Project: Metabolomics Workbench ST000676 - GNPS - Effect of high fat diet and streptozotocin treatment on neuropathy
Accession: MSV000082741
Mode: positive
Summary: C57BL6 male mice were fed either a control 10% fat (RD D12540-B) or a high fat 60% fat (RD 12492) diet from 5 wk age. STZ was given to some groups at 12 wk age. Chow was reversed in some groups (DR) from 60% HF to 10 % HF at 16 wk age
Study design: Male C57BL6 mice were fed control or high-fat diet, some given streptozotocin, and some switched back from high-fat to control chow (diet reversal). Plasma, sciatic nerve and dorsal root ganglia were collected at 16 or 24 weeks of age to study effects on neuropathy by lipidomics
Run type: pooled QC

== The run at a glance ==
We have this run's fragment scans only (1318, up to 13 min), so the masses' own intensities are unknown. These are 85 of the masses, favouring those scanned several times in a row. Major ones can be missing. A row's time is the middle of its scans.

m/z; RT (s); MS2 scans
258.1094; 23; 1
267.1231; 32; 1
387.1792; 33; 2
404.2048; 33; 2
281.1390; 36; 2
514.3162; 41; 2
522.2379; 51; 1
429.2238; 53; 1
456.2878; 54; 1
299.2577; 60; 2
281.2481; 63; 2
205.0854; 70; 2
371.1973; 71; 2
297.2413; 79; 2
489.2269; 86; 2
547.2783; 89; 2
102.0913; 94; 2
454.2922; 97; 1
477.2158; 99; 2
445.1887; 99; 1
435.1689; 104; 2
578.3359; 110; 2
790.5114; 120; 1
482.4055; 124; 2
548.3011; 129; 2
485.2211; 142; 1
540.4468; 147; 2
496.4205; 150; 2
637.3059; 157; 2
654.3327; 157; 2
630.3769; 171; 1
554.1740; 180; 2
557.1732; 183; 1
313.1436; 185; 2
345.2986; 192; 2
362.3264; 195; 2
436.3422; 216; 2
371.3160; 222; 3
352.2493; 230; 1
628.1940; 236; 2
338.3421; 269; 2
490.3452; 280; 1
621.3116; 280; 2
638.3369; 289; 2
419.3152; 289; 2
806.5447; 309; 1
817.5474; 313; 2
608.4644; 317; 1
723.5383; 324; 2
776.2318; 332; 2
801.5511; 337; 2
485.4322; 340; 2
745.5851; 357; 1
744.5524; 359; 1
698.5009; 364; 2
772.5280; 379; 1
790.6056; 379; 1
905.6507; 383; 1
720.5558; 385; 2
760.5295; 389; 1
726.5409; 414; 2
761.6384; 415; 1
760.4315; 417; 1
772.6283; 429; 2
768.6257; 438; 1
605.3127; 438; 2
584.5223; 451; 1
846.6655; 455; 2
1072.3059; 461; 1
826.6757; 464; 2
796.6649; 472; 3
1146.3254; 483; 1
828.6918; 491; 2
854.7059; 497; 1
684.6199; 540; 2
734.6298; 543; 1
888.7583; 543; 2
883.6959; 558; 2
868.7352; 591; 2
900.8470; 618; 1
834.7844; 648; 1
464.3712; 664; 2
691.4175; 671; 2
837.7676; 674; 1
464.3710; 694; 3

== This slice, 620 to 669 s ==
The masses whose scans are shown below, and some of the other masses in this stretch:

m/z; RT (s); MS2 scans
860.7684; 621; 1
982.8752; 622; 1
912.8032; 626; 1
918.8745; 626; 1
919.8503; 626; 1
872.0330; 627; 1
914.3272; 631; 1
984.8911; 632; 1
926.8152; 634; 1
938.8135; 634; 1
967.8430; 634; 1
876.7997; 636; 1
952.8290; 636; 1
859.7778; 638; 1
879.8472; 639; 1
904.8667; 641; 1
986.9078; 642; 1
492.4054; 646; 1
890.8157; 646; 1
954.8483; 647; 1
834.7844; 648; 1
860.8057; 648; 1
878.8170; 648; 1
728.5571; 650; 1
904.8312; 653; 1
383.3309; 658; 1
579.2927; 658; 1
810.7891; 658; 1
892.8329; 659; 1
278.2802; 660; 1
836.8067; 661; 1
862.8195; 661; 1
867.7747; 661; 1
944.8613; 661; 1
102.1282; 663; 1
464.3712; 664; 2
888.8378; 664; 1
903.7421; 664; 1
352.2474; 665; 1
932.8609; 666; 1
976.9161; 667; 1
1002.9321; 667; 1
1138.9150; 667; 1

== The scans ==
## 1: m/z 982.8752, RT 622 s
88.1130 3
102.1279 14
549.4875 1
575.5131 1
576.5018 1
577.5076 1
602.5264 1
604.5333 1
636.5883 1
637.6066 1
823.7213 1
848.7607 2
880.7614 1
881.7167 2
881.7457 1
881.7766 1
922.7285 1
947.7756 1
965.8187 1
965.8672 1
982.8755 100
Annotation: Ion formula probably C63H116NO6+.
Peaks:
- m/z 982.8755 C63H116NO6+ (precursor)
- m/z 848.7607 C57H100O4+•
- m/z 823.7213 C54H95O5+
- m/z 636.5883 C40H78NO4+
- m/z 549.4875 C35H65O4+

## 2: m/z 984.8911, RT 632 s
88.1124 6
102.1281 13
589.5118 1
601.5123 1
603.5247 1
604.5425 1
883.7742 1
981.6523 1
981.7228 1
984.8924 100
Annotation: Ion formula probably C63H118NO6+. Likely class: Glycerolipids.
Peaks:
- m/z 984.8924 C63H118NO6+ (precursor)
- m/z 883.7742 C57H103O6+

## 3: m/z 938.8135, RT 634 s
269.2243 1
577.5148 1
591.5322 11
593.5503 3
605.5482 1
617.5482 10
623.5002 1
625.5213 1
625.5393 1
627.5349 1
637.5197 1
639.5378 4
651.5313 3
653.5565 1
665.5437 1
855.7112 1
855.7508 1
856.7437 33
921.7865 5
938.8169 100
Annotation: triacylglycerol; TG 57:6; C60H104O6; [M+NH4]+.
Peaks:
- m/z 938.8169 C60H108NO6+ (precursor)
- m/z 921.7865 C60H105O6+ loss of NH3
- m/z 651.5313 C43H71O4+
- m/z 639.5378 C42H71O4+
- m/z 627.5349 C41H71O4+
- m/z 625.5213 C41H69O4+
- m/z 617.5482 C40H73O4+
- m/z 593.5503 C38H73O4+
- m/z 591.5322 C38H71O4+

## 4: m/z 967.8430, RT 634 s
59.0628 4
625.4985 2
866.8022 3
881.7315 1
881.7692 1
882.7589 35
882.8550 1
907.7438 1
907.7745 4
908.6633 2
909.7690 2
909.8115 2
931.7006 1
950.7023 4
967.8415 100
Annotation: Composition C61H111N2O6+; not identified further. This ion alone may not settle the call.

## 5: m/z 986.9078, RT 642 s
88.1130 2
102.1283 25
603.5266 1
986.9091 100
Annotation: Ion formula probably C63H120NO6+. Likely class: Glycerolipids.

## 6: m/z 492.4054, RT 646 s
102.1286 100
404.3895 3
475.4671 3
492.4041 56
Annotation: Ion formula probably C30H54NO4+. This scan alone may not settle the call.

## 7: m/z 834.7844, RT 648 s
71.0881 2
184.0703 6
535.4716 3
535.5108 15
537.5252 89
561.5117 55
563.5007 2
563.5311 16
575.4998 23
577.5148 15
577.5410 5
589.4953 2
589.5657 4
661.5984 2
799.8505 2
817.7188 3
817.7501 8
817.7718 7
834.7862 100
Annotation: Ion formula probably C53H104NO5+. This scan alone may not settle the call.
Peaks:
- m/z 834.7862 C53H104NO5+ (precursor)
- m/z 577.5148 C37H69O4+
- m/z 561.5117 C36H67NO3+•
- m/z 537.5252 C35H69O3+
- m/z 535.5108 C35H67O3+

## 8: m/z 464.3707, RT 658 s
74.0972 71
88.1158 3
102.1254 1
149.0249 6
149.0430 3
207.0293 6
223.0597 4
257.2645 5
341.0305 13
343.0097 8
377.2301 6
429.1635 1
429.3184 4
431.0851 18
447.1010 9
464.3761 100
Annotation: Ion formula probably C28H50NO4+. This scan alone may not settle the call.
Peaks:
- m/z 464.3761 C28H50NO4+ (precursor)
- m/z 74.0972 C4H12N+

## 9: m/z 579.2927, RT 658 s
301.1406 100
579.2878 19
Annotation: Ion formula probably C32H44NaO8+. This scan alone may not settle the call.
Peaks:
- m/z 579.2878 C32H44NaO8+ (precursor)
- m/z 301.1406 C16H22NaO4+

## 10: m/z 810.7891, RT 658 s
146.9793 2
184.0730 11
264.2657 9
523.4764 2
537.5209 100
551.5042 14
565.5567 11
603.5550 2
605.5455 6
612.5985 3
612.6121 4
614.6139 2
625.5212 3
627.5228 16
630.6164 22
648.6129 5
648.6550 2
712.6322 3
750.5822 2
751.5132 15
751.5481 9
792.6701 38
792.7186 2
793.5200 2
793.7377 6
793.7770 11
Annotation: C51H104NO5+; most likely C51H100O5 as [M+NH4]+. No structure assigned.

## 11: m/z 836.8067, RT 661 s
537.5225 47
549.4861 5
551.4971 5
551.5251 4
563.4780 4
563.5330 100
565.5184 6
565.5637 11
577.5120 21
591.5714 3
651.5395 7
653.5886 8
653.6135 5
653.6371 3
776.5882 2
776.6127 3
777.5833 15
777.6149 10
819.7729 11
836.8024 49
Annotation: Composition C53H106NO5+; not identified further. This scan alone may not settle the call.

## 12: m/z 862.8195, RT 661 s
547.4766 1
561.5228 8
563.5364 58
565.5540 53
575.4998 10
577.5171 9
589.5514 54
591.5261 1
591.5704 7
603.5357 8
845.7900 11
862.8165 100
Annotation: Level 3: C55H104O5 | [M+NH4]+ | TG O-52:2 or isomer. Class: ether triacylglycerol.
Peaks:
- m/z 862.8165 C55H108NO5+ (precursor)
- m/z 589.5514 C39H73O3+
- m/z 577.5171 C37H69O4+
- m/z 565.5540 C37H73O3+
- m/z 563.5364 C37H71O3+
- m/z 561.5228 C37H69O3+

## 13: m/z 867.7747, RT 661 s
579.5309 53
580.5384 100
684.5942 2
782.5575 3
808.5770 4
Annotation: Elutes with scan 12, and the two masses fit one molecule, C55H104O5, as [M+NH4]+ there and [M+Na]+ here. That would make the ion C55H104NaO5+.

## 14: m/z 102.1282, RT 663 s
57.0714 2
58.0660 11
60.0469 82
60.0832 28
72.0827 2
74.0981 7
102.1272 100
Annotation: Ion formula probably C6H16N+. May be an in-source fragment.

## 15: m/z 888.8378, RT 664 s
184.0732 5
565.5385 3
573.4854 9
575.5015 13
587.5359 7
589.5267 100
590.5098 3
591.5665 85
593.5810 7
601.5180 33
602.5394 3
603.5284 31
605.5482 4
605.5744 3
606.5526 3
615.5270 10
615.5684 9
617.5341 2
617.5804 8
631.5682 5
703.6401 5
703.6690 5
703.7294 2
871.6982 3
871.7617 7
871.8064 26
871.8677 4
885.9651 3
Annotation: Composition C57H110NO5+; not identified further. This scan alone may not settle the call.

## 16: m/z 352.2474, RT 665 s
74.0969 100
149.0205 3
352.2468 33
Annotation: Composition C20H34NO4+; not identified further. This scan alone may not settle the call.
Peaks:
- m/z 352.2468 C20H34NO4+ (precursor)
- m/z 74.0969 C4H12N+

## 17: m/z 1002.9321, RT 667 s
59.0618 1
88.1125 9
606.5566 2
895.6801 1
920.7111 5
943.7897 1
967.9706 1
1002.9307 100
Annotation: Ion formula probably C64H122NO6+. The selected precursor is its M+2 isotope peak.

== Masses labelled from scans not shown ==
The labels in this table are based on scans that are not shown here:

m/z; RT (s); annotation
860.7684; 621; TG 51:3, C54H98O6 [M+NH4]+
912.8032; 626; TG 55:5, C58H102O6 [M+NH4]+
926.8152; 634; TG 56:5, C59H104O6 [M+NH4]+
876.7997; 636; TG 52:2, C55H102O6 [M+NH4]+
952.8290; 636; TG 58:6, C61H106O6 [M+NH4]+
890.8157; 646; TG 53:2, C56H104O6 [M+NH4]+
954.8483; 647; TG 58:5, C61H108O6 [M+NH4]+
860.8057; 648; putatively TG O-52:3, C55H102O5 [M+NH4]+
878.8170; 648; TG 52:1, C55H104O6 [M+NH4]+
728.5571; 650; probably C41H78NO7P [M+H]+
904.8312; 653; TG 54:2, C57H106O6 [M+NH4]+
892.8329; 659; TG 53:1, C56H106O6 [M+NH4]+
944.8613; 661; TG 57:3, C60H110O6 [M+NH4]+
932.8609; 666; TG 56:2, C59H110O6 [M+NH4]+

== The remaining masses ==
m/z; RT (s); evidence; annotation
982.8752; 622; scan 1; tentatively C63H116NO6+
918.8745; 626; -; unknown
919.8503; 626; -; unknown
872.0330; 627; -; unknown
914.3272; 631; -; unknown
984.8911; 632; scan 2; tentatively C63H118NO6+
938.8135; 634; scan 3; TG 57:6, C60H104O6 [M+NH4]+
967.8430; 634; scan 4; probably C61H111N2O6+
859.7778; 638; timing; probably [M+H]+ of the molecule that gives 876.7997 (TG 52:2)
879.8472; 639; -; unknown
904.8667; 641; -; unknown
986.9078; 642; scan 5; tentatively C63H120NO6+
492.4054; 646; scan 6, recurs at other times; tentatively C30H54NO4+ (perhaps background, or a peak's tail)
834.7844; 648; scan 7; tentatively C53H104NO5+
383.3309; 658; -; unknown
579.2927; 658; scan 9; tentatively C32H44NaO8+
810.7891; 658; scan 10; probably C51H100O5 [M+NH4]+
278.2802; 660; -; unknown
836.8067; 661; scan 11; probably C53H106NO5+
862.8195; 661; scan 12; tentatively TG O-52:2 or an isomer, C55H104O5 [M+NH4]+
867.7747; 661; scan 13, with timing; probably [M+Na]+ of the molecule that gives 862.8195 (tentatively TG O-52:2 or an isomer)
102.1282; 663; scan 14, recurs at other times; tentatively C6H16N+ (perhaps background, or a peak's tail)
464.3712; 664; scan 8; tentatively C28H50NO4+
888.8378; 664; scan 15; probably C57H110NO5+
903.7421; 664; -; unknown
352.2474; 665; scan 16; probably C20H34NO4+
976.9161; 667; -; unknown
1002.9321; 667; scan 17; perhaps an isotope peak of C64H122NO6+
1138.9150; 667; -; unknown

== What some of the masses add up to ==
- At 636 s, 2 masses probably come from one molecule, TG 52:2 (C55H102O6): 876.7997 [M+NH4]+ and 859.7778 [M+H]+.
- At 661 s, 2 masses probably come from one molecule, tentatively TG O-52:2 or an isomer (C55H104O5): 862.8195 [M+NH4]+ and 867.7747 [M+Na]+.